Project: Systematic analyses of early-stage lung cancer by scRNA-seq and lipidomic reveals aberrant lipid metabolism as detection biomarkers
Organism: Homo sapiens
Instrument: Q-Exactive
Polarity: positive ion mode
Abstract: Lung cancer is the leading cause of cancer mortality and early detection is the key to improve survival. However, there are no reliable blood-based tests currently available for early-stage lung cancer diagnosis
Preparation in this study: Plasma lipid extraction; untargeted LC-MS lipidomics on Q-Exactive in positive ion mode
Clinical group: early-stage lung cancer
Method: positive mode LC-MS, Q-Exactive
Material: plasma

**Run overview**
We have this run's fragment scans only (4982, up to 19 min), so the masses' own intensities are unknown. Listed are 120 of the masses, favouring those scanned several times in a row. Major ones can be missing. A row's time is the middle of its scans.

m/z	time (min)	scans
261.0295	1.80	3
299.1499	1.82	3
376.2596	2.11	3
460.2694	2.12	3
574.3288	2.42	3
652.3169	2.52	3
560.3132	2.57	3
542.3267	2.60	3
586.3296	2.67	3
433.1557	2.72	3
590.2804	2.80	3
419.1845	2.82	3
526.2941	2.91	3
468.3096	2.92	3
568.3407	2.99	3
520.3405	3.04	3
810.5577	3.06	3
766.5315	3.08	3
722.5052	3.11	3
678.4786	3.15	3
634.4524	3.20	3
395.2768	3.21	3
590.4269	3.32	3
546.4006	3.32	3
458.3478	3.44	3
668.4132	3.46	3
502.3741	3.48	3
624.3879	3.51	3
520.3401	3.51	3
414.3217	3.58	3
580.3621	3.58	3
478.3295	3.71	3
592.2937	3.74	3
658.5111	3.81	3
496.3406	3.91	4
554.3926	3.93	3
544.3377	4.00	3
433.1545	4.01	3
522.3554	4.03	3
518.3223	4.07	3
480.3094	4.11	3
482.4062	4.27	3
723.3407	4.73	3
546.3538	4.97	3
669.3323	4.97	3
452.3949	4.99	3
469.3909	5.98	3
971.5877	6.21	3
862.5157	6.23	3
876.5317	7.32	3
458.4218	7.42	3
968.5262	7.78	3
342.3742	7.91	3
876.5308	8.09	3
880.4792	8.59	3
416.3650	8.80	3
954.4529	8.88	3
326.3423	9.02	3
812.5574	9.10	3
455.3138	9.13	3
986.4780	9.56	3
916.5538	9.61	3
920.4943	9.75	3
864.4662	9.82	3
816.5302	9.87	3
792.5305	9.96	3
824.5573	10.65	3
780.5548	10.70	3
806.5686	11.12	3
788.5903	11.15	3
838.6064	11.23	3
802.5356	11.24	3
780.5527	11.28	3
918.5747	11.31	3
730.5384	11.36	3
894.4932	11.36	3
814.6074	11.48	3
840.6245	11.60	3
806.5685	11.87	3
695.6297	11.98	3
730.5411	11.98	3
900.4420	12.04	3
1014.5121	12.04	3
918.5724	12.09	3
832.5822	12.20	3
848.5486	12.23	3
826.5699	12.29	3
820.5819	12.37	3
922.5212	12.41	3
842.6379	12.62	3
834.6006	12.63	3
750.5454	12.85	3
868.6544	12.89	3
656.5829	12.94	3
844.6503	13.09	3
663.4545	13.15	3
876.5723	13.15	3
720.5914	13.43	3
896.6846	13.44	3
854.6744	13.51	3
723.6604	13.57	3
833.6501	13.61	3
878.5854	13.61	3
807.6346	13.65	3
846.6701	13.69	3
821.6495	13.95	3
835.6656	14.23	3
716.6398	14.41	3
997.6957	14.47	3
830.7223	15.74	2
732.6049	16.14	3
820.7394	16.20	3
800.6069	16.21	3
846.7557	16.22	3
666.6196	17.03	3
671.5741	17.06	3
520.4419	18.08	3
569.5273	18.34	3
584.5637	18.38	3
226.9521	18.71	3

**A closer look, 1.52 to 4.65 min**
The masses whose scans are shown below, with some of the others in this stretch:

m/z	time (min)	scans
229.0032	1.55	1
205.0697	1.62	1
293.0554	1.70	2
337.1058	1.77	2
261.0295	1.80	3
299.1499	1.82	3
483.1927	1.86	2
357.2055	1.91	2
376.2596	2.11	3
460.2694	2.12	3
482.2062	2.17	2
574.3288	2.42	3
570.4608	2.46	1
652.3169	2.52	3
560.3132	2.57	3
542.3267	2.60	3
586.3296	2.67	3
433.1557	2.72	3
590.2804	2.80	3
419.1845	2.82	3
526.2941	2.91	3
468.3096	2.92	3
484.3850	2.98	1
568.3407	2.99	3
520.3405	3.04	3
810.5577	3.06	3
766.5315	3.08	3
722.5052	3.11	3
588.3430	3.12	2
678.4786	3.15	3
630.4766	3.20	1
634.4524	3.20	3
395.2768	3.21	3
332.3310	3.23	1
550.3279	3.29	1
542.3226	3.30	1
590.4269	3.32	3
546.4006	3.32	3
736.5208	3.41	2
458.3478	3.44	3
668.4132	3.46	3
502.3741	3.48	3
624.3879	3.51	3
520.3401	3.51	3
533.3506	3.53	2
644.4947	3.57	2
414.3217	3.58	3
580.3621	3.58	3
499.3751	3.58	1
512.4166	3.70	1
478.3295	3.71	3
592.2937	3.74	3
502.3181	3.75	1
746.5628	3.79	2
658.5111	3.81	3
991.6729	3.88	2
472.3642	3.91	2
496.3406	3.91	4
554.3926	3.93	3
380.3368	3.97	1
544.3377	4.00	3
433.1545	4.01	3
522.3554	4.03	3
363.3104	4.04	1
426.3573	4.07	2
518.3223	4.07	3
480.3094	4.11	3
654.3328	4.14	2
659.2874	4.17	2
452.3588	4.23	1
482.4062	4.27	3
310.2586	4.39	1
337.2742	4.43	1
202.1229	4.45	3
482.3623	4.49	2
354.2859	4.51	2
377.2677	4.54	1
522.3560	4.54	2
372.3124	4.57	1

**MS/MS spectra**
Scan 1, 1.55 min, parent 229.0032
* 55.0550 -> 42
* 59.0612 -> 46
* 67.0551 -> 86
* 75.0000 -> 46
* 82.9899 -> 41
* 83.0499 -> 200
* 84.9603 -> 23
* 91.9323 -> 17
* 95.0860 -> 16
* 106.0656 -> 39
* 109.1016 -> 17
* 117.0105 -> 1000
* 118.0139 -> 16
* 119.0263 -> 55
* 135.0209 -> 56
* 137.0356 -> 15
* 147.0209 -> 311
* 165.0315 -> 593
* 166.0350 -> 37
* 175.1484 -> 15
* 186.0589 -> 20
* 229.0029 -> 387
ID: Composition C5H11O6P2+; not identified further. Another ion of the same compound would help confirm this.
Fragment ions:
55.0550 C4H7+
67.0551 C5H7+
82.9899 H4O3P+
83.0499 C5H7O+
135.0209 C4H8O3P+ (CH3O3P lost)
147.0209 C5H8O3P+ (H3O3P lost)
229.0029 C5H11O6P2+ (precursor)

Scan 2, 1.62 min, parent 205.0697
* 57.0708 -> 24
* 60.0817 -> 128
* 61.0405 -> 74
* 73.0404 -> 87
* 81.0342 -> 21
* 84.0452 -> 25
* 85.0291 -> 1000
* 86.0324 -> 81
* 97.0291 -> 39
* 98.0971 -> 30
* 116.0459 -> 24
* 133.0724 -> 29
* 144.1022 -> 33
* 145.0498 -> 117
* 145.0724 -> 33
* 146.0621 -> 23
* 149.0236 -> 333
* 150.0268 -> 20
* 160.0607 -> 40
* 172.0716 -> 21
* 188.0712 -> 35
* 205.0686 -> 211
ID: Composition C6H14NaO6+; not identified further. Possibly formed in the source.
Fragment ions:
85.0291 C4H5O2+
145.0498 C6H9O4+
205.0686 C6H14NaO6+ (precursor)

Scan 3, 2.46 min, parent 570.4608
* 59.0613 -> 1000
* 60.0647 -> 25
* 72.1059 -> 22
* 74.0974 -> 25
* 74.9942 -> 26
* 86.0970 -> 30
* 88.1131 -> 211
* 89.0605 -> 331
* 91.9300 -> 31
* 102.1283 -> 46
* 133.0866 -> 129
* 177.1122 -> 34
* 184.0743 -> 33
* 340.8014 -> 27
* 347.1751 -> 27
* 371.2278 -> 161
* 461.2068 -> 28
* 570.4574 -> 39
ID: Fragments with one fitting formula: 89.0605 C4H9O2+, 88.1131 C5H14N+, 59.0613 C2H7N2+. Commonly read as 89.0605 (polyethylene glycol unit), though other structures fit.

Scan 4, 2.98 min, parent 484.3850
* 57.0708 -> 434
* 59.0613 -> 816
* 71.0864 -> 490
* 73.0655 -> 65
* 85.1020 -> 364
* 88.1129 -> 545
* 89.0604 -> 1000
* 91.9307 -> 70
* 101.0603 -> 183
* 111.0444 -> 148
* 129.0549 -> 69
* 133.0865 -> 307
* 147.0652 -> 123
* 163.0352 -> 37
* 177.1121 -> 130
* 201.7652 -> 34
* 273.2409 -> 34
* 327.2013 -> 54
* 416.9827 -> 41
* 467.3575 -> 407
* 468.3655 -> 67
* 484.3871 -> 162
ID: Composition C24H54NO8+; not identified further.
Fragment ions:
57.0708 C4H9+
71.0864 C5H11+
73.0655 C4H9O+
85.1020 C6H13+
89.0604 C4H9O2+
101.0603 C5H9O2+
111.0444 C6H7O2+
129.0549 C6H9O3+
133.0865 C6H13O3+
147.0652 C6H11O4+
177.1121 C8H17O4+
327.2013 C14H31O8+
467.3575 C24H51O8+ (NH3 lost)
484.3871 C24H54NO8+ (precursor)

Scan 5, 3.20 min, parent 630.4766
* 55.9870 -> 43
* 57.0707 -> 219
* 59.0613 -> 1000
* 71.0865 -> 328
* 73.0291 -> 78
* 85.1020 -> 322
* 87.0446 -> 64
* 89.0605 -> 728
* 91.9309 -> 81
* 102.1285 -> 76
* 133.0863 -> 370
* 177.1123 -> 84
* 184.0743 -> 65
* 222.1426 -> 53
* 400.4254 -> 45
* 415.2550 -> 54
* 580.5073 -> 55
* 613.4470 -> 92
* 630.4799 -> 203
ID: C31H68NO11+; most likely C31H64O11 as [M+NH4]+. No structure assigned.
Structure candidates for C31H64O11 [M+NH4]+, most likely first:
49% CCCCCCCCCCCOCCOCCOCCOCCOCCOCCOCCOCCOCCOCCO
4% CCCCCCOCCOCCOCCOCCOCCOCCOCCOCCOCCOCCOCCCCC
4% CCCCCC(CCCCC)OCCOCCOCCOCCOCCOCCOCCOCCOCCOCCO
43% none of these
Fragment ions:
57.0707 C4H9+
71.0865 C5H11+
73.0291 C3H5O2+
85.1020 C6H13+
87.0446 C4H7O2+
89.0605 C4H9O2+
133.0863 C6H13O3+
177.1123 C8H17O4+
415.2550 C18H39O10+
630.4799 C31H68NO11+ (precursor)

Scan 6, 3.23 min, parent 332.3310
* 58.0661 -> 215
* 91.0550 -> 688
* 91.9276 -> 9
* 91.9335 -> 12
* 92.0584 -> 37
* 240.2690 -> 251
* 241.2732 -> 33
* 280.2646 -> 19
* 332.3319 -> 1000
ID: Composition C23H42N+; not identified further. Class: Benzene and substituted derivatives.
Fragment ions:
58.0661 C3H8N+
91.0550 C7H7+
240.2690 C16H34N+ (C7H8 lost)
332.3319 C23H42N+ (precursor)

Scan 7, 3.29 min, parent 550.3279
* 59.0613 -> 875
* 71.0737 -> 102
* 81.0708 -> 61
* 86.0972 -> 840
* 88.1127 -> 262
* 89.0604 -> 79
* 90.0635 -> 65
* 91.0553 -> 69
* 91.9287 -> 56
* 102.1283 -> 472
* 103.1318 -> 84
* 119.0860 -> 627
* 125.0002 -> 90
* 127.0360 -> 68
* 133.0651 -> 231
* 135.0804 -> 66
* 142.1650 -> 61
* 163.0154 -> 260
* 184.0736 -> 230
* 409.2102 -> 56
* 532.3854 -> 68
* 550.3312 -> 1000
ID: Fragments with one fitting formula: 119.0860 C9H11+, 102.1283 C6H16N+, 91.0553 C7H7+, 89.0604 C4H9O2+, 88.1127 C5H14N+, 86.0972 C5H12N+, 81.0708 C6H9+, 59.0613 C2H7N2+. Tentative formulas, best first: C32H44N3O5+ 0.14.

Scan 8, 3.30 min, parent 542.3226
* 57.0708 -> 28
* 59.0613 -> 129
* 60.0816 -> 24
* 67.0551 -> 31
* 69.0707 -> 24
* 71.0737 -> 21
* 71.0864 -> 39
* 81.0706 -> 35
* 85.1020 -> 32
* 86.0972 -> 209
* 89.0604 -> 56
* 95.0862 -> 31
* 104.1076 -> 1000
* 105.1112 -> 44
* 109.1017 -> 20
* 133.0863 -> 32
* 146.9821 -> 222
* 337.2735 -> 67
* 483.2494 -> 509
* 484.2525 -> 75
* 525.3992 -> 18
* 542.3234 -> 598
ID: C26H50NNaO7P+; most likely C26H50NO7P as [M+Na]+. No structure assigned.
Fragment ions:
86.0972 C5H12N+
104.1076 C5H14NO+
146.9821 C2H5NaO4P+
483.2494 C23H41NaO7P+ (C3H9N lost)
542.3234 C26H50NNaO7P+ (precursor)

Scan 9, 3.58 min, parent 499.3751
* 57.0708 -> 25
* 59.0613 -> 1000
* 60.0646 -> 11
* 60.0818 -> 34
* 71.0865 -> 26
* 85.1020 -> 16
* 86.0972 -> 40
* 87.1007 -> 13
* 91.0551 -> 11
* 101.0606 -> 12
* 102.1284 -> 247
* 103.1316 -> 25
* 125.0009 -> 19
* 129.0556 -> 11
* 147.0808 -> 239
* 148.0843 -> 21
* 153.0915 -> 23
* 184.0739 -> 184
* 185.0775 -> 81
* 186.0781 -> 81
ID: Composition C27H51N2O6+; not identified further. Another ion of the same compound would help confirm this.
Fragment ions:
59.0613 C2H7N2+
86.0972 C5H12N+
102.1284 C6H16N+
147.0808 C10H11O+
186.0781 C8H12NO4+

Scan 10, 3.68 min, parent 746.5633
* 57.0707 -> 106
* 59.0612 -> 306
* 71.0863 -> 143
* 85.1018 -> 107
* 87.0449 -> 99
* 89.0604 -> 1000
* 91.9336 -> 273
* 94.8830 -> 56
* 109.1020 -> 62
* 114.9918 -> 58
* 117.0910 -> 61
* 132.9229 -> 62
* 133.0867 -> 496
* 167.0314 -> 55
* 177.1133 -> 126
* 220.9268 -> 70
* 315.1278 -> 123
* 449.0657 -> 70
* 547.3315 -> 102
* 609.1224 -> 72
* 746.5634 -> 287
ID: C37H80NO13+; most likely C37H76O13 as [M+NH4]+. No structure assigned.
Structure candidates for C37H76O13 [M+NH4]+, most likely first:
49% CCCCCCCCCCCCCOCCOCCOCCOCCOCCOCCOCCOCCOCCOCCOCCOCCO
5% CC(C)CCCCCCCCCCOCCOCCOCCOCCOCCOCCOCCOCCOCCOCCOCCOCCO
46% none of these
Fragment ions:
57.0707 C4H9+
71.0863 C5H11+
85.1018 C6H13+
87.0449 C4H7O2+
89.0604 C4H9O2+
109.1020 C8H13+
117.0910 C6H13O2+
133.0867 C6H13O3+
177.1133 C8H17O4+
547.3315 C24H51O13+
746.5634 C37H80NO13+ (precursor)

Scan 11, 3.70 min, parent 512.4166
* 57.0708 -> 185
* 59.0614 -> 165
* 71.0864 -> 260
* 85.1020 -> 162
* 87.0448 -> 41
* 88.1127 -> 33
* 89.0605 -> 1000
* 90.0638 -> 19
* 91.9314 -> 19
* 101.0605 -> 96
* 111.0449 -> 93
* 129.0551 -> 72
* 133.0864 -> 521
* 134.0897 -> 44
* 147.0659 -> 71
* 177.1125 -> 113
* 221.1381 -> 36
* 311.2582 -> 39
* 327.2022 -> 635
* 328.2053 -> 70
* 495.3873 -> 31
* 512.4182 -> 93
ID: C26H58NO8+; most likely C26H54O8 as [M+NH4]+. No structure assigned.
Fragment ions:
57.0708 C4H9+
71.0864 C5H11+
85.1020 C6H13+
87.0448 C4H7O2+
89.0605 C4H9O2+
101.0605 C5H9O2+
111.0449 C6H7O2+
129.0551 C6H9O3+
133.0864 C6H13O3+
147.0659 C6H11O4+
177.1125 C8H17O4+
327.2022 C14H31O8+
512.4182 C26H58NO8+ (precursor)

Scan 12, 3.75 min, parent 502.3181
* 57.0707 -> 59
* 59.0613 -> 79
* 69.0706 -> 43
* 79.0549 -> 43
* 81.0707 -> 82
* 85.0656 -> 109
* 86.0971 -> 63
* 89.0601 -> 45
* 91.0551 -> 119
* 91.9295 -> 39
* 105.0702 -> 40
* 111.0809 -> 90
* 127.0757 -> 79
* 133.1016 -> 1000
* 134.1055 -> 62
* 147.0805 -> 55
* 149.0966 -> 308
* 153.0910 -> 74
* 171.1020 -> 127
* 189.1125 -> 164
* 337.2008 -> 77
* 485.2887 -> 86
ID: Composition C29H44NO6+; not identified further. Class: Benzene and substituted derivatives.
Fragment ions:
57.0707 C4H9+
69.0706 C5H9+
79.0549 C6H7+
81.0707 C6H9+
85.0656 C5H9O+
91.0551 C7H7+
111.0809 C7H11O+
127.0757 C7H11O2+
133.1016 C10H13+
147.0805 C10H11O+
149.0966 C10H13O+
153.0910 C9H13O2+
171.1020 C9H15O3+
189.1125 C9H17O4+
337.2008 C19H29O5+

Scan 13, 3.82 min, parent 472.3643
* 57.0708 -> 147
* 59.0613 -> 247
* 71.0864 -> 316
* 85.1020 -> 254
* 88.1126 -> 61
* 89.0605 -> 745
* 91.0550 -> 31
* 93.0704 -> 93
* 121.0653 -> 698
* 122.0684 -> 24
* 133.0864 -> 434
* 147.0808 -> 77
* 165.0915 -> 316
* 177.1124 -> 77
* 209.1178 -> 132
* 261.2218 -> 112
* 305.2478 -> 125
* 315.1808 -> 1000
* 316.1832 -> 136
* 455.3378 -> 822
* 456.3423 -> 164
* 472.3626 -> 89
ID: Ion formula probably C26H50NO6+.
Fragment ions:
57.0708 C4H9+
71.0864 C5H11+
85.1020 C6H13+
93.0704 C7H9+
121.0653 C8H9O+
147.0808 C10H11O+
165.0915 C10H13O2+
209.1178 C12H17O3+
315.1808 C16H27O6+
455.3378 C26H47O6+ (NH3 lost)
472.3626 C26H50NO6+ (precursor)

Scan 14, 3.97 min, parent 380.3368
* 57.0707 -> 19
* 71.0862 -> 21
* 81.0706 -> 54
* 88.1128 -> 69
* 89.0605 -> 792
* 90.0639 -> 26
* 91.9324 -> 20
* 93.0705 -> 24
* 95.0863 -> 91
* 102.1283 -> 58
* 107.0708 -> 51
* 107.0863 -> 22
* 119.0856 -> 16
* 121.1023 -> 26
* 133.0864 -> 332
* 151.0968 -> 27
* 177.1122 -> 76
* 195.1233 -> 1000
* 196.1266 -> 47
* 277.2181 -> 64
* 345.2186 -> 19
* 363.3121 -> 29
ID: [M+NH4]+ of C20H42O5; a weak lead is 3,6,9,12-Tetraoxatetracosan-1-ol, CCCCCCCCCCCCOCCOCCOCCOCCO or something close to it.
Fragment ions:
81.0706 C6H9+
95.0863 C7H11+
107.0708 C4H11O3+
195.1233 C8H19O5+

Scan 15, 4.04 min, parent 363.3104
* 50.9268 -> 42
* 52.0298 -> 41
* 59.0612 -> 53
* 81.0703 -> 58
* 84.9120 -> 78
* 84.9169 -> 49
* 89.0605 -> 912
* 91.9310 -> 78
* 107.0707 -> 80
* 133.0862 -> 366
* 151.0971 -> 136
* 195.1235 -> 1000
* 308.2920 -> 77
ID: Elutes with scan 14, and together they fit one molecule, C20H42O5, as [M+NH4]+ there and [M+H]+ here. The ion is then C20H43O5+.
Fragment ions:
81.0703 C6H9+
107.0707 C4H11O3+
151.0971 C6H15O4+
195.1235 C8H19O5+

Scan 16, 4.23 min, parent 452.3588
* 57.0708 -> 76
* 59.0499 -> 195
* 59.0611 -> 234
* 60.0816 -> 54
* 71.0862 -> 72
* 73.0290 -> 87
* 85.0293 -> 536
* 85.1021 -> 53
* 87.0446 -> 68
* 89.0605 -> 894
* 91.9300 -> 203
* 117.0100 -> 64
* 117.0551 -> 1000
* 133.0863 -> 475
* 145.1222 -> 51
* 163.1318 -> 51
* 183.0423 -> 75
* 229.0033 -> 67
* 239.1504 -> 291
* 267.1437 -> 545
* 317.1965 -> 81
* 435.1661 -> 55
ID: Fragments with one fitting formula: 117.0551 C5H9O3+, 89.0605 C4H9O2+, 87.0446 C4H7O2+, 85.1021 C6H13+, 85.0293 C4H5O2+, 73.0290 C3H5O2+, 71.0862 C5H11+, 60.0816 C3H10N+, 59.0611 C2H7N2+, 59.0499 C3H7O+, 57.0708 C4H9+. Commonly read as 89.0605 (polyethylene glycol unit), 85.0293 (the acylcarnitine marker), though other structures fit. Tentative formulas, best first: C23H50NO7+ 0.34.

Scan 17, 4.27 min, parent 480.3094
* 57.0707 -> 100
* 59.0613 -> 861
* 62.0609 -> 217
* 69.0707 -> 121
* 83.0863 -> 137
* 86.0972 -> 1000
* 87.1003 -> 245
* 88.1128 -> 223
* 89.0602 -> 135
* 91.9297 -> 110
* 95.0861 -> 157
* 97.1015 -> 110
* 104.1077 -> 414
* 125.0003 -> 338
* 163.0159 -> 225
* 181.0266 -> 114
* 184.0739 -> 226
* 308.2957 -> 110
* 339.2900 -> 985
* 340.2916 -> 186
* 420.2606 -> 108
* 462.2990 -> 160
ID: Composition C23H47NO7P+; not identified further.
Fragment ions:
57.0707 C4H9+
62.0609 C2H8NO+
69.0707 C5H9+
83.0863 C6H11+
86.0972 C5H12N+
88.1128 C5H14N+
89.0602 C4H9O2+
95.0861 C7H11+
97.1015 C7H13+
104.1077 C5H14NO+
125.0003 C2H6O4P+
163.0159 C5H8O4P+
181.0266 C5H10O5P+
184.0739 C5H15NO4P+
308.2957 C20H38NO+
339.2900 C21H39O3+
462.2990 C23H45NO6P+ (H2O lost)

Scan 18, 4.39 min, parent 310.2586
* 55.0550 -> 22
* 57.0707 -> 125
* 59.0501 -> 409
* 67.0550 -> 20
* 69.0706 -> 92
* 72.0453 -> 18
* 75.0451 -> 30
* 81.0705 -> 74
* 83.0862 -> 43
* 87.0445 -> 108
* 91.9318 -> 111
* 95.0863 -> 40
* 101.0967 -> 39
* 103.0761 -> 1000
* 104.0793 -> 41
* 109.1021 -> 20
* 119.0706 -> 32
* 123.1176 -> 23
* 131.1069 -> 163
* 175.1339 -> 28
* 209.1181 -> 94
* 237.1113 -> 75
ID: C15H36NO5+; most likely C15H32O5 as [M+NH4]+. No structure assigned. Class: Organooxygen compounds.
Structure candidates for C15H32O5 [M+NH4]+, most likely first:
19% CCCCOCCOCCOCOCCOCCCC (in silico)
81% none of these
Fragment ions:
57.0707 C4H9+
59.0501 C3H7O+
69.0706 C5H9+
81.0705 C6H9+
83.0862 C6H11+
87.0445 C4H7O2+
103.0761 C5H11O2+
131.1069 C7H15O2+

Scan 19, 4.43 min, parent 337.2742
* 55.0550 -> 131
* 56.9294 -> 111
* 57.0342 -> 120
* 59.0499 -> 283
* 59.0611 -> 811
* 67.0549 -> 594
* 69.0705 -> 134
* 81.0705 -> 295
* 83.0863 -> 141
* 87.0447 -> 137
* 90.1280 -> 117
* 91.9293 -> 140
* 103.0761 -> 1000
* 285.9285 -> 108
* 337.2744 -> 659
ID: Ion formula probably C21H37O3+.
Fragment ions:
55.0550 C4H7+
57.0342 C3H5O+
59.0499 C3H7O+
67.0549 C5H7+
69.0705 C5H9+
81.0705 C6H9+
83.0863 C6H11+
87.0447 C4H7O2+
103.0761 C5H11O2+
337.2744 C21H37O3+ (precursor)

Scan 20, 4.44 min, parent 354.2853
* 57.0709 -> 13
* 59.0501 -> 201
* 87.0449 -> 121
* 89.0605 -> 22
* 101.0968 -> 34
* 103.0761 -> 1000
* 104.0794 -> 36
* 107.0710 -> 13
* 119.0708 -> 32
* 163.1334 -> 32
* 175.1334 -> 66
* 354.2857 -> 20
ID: C17H40NO6+; most likely C17H36O6 as [M+NH4]+. No structure assigned.
Structure candidates for C17H36O6 [M+NH4]+, most likely first:
42% CCCCOCCOCCOCOCCOCCOCCCC
58% none of these
Fragment ions:
59.0501 C3H7O+
87.0449 C4H7O2+
103.0761 C5H11O2+
175.1334 C9H19O3+
354.2857 C17H40NO6+ (precursor)

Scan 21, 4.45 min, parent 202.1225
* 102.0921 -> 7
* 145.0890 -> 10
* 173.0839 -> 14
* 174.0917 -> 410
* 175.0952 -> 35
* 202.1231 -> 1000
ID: Composition C13H16NO+; not identified further.
Fragment ions:
174.0917 C11H12NO+ (C2H4 lost)
202.1231 C13H16NO+ (precursor)

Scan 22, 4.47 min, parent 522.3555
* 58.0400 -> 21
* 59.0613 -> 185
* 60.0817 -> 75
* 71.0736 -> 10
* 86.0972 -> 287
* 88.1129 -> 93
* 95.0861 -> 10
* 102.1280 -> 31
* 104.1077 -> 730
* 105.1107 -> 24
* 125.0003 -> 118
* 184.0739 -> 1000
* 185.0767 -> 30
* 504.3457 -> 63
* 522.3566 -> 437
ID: lysophosphatidylcholine; LPC 18:1; C26H52NO7P; [M+H]+. Double-bond position and branching are not determined.
Fragment ions:
60.0817 C3H10N+
86.0972 C5H12N+
88.1129 C5H14N+
104.1077 C5H14NO+
125.0003 C2H6O4P+
184.0739 C5H15NO4P+
504.3457 C26H51NO6P+ (H2O lost)
522.3566 C26H53NO7P+ (precursor)

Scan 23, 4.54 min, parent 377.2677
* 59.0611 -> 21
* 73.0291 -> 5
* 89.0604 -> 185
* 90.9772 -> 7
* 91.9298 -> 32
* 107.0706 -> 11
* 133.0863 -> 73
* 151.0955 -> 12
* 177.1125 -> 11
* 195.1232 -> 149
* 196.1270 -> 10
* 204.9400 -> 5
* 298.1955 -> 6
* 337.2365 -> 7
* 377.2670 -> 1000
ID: Lipid MG 18:2 (C21H38O4, [M+Na]+); chains and positions are not fixed. Another ion of the same compound would help confirm this.
Fragment ions:
107.0706 C4H11O3+
337.2365 C18H34NaO4+ (C3H4 lost)
377.2670 C21H38NaO4+ (precursor)

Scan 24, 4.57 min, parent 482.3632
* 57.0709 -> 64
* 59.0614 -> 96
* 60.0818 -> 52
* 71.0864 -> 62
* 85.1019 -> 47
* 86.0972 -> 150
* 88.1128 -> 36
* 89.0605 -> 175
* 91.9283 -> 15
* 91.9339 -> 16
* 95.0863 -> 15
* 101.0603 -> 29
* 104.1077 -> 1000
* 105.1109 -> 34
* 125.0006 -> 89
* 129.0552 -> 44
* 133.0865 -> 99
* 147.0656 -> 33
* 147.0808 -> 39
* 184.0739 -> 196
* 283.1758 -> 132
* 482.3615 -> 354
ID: Tentative: LPC O-16:0 (C24H52NO6P, [M+H]+). Branching and the place of the chain on the backbone are not determined.
Fragment ions:
57.0709 C4H9+
60.0818 C3H10N+
71.0864 C5H11+
85.1019 C6H13+
86.0972 C5H12N+
104.1077 C5H14NO+
125.0006 C2H6O4P+
184.0739 C5H15NO4P+
482.3615 C24H53NO6P+ (precursor)

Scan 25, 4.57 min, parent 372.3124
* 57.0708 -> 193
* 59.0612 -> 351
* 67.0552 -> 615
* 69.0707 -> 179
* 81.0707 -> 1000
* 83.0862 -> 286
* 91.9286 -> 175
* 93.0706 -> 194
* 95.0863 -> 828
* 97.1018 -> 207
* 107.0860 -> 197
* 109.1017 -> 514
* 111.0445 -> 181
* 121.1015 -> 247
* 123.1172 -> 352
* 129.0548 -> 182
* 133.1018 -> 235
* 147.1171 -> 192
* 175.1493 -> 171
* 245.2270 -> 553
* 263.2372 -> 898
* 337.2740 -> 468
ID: Comes out with scan 23, and together they fit one molecule, C21H38O4, as [M+Na]+ there and [M+NH4]+ here. [M+NH4]+ of C21H38O4. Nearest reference: MG 18:2; the fit is partial. The chain is known only by its carbons and double bonds.
Fragment ions:
81.0707 C6H9+
83.0862 C6H11+
93.0706 C7H9+
95.0863 C7H11+
97.1018 C7H13+
107.0860 C8H11+
109.1017 C8H13+
121.1015 C9H13+
123.1172 C9H15+
133.1018 C10H13+
147.1171 C11H15+
175.1493 C13H19+
245.2270 C18H29+
263.2372 C18H31O+
337.2740 C21H37O3+ (H2O + NH3 lost)

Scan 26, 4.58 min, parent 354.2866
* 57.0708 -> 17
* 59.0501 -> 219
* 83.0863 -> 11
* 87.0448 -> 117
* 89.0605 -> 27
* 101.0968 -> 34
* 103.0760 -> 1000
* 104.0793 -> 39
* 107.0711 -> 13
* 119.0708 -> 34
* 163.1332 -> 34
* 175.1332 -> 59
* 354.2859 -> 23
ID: C17H40NO6+; most likely C17H36O6 as [M+NH4]+. No structure assigned.
Structure candidates for C17H36O6 [M+NH4]+, most likely first:
42% CCCCOCCOCCOCOCCOCCOCCCC
58% none of these
Fragment ions:
59.0501 C3H7O+
87.0448 C4H7O2+
103.0760 C5H11O2+
175.1332 C9H19O3+
354.2859 C17H40NO6+ (precursor)

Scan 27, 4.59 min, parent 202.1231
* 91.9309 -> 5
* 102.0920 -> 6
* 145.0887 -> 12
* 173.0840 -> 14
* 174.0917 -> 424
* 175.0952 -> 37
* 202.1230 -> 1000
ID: Composition C13H16NO+; not identified further.
Fragment ions:
174.0917 C11H12NO+ (C2H4 lost)
202.1230 C13H16NO+ (precursor)

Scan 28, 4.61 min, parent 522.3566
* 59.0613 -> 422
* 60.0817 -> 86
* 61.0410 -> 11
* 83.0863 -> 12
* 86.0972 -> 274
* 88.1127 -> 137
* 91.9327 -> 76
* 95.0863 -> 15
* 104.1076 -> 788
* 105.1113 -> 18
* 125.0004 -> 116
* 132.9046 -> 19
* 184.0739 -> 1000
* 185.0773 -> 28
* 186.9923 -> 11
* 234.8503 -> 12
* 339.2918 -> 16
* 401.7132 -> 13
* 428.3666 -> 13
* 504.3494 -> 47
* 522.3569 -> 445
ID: lysophosphatidylcholine; LPC 18:1; C26H52NO7P; [M+H]+. The chain is known only by its carbons and double bonds.
Fragment ions:
60.0817 C3H10N+
86.0972 C5H12N+
88.1127 C5H14N+
104.1076 C5H14NO+
125.0004 C2H6O4P+
184.0739 C5H15NO4P+
504.3494 C26H51NO6P+ (H2O lost)
522.3569 C26H53NO7P+ (precursor)

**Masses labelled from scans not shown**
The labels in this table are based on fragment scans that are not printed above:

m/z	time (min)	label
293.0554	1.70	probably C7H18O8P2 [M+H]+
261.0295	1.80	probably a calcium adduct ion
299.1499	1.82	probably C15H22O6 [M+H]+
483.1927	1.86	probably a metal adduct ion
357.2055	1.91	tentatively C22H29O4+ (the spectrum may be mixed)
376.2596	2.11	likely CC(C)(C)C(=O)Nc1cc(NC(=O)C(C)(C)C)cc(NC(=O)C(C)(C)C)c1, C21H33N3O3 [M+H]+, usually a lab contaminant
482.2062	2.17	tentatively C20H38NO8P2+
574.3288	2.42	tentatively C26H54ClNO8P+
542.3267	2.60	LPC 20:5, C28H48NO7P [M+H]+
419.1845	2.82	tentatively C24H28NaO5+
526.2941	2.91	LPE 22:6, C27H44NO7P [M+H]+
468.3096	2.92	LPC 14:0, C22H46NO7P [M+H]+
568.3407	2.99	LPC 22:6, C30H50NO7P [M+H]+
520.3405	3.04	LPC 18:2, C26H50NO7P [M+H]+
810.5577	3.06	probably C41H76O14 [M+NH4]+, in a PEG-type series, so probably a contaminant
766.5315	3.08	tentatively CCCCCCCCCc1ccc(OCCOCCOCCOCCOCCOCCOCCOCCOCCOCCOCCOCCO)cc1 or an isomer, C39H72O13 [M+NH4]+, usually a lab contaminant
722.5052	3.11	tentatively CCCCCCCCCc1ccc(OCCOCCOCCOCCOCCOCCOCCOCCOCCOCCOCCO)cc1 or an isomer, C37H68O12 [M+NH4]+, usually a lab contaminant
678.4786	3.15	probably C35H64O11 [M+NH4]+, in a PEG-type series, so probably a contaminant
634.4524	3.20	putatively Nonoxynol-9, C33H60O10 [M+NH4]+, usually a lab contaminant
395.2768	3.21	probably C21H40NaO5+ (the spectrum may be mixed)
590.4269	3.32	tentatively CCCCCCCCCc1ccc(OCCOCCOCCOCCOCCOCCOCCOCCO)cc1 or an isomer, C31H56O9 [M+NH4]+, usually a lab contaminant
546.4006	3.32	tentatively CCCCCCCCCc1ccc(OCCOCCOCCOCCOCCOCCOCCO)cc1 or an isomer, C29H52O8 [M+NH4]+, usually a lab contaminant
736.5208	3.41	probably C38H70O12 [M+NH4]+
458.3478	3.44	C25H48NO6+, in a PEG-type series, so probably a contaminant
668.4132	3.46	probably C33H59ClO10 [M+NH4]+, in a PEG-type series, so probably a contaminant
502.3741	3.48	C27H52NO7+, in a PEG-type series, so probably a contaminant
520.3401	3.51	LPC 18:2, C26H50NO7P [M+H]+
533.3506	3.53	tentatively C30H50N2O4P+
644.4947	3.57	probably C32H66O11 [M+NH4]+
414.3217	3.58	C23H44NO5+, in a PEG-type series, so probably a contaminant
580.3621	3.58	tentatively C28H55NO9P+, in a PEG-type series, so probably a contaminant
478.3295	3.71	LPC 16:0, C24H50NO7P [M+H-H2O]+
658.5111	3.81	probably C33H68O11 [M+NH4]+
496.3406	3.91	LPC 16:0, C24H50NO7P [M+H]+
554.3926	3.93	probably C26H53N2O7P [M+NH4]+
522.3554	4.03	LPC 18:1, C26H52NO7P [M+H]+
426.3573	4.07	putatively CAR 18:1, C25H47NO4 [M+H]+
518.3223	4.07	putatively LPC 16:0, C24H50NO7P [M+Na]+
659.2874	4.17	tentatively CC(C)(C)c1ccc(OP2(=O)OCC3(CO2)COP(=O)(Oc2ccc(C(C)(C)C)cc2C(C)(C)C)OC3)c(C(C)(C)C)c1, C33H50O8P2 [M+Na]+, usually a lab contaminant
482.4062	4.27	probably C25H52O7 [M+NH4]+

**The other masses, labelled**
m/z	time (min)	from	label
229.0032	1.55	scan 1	probably C5H11O6P2+
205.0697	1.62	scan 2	C6H14NaO6+
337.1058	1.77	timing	probably [M+K]+ of the molecule that gives 299.1499 (C15H22O6)
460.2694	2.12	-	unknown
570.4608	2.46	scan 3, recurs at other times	unknown (perhaps background, or a peak's tail)
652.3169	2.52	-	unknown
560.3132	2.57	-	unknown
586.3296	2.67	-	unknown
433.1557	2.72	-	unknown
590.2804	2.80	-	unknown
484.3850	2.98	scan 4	C24H54NO8+
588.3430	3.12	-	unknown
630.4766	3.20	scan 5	probably C31H64O11 [M+NH4]+
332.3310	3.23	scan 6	C23H42N+
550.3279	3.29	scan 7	unknown
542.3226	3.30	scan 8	probably C26H50NO7P [M+Na]+
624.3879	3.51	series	likely a PEG-type polymer or detergent, one of a series 44.026 Da apart in neutral mass
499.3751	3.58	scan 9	probably C27H51N2O6+
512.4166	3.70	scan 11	probably C26H54O8 [M+NH4]+
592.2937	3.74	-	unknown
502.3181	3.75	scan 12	C29H44NO6+
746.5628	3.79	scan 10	probably C37H76O13 [M+NH4]+
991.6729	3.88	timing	probably [2M+H]+ of the molecule that gives 496.3406 (LPC 16:0)
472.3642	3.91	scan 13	tentatively C26H50NO6+
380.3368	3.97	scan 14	tentatively 3,6,9,12-Tetraoxatetracosan-1-ol or an isomer, C20H42O5 [M+NH4]+, usually a lab contaminant
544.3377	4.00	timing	probably [M+Na]+ of the molecule that gives 522.3554 (LPC 18:1)
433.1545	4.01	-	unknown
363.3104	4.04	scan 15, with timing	probably [M+H]+ of the molecule that gives 380.3368 (tentatively 3,6,9,12-Tetraoxatetracosan-1-ol or an isomer), usually a lab contaminant
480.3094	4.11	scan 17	C23H47NO7P+
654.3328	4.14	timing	probably [M+NH4]+ of the molecule that gives 659.2874 (C33H50O8P2), usually a lab contaminant
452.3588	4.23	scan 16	unknown
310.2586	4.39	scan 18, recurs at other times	probably C15H32O5 [M+NH4]+ (perhaps background, or a peak's tail)
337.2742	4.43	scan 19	tentatively C21H37O3+
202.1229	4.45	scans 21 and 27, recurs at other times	C13H16NO+ (perhaps background, or a peak's tail)
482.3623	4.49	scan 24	tentatively LPC O-16:0 or an isomer, C24H52NO6P [M+H]+
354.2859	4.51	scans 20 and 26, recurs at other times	probably C17H36O6 [M+NH4]+ (perhaps background, or a peak's tail)
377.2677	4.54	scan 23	likely MG 18:2, C21H38O4 [M+Na]+
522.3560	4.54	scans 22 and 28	LPC 18:1, C26H52NO7P [M+H]+
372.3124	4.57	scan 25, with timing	probably [M+NH4]+ of the molecule that gives 377.2677 (likely MG 18:2)

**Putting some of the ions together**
- At 1.82 min, 2 masses probably come from one molecule, C15H22O6: 299.1499 [M+H]+ and 337.1058 [M+K]+.
- At 3.91 min, 2 masses probably come from one molecule, LPC 16:0 (C24H50NO7P): 496.3406 [M+H]+ and 991.6729 [2M+H]+.
- At 3.97 min, 2 masses probably come from one molecule, tentatively 3,6,9,12-Tetraoxatetracosan-1-ol or an isomer (C20H42O5), usually a lab contaminant: 380.3368 [M+NH4]+ and 363.3104 [M+H]+.
- At 4.03 min, 2 masses probably come from one molecule, LPC 18:1 (C26H52NO7P): 522.3554 [M+H]+ and 544.3377 [M+Na]+.
- At 4.17 min, 2 masses probably come from one molecule, tentatively CC(C)(C)c1ccc(OP2(=O)OCC3(CO2)COP(=O)(Oc2ccc(C(C)(C)C)cc2C(C)(C)C)OC3)c(C(C)(C)C)c1 (C33H50O8P2), usually a lab contaminant: 659.2874 [M+Na]+ and 654.3328 [M+NH4]+.
- At 4.54 min, 2 masses probably come from one molecule, likely MG 18:2 (C21H38O4): 377.2677 [M+Na]+ and 372.3124 [M+NH4]+.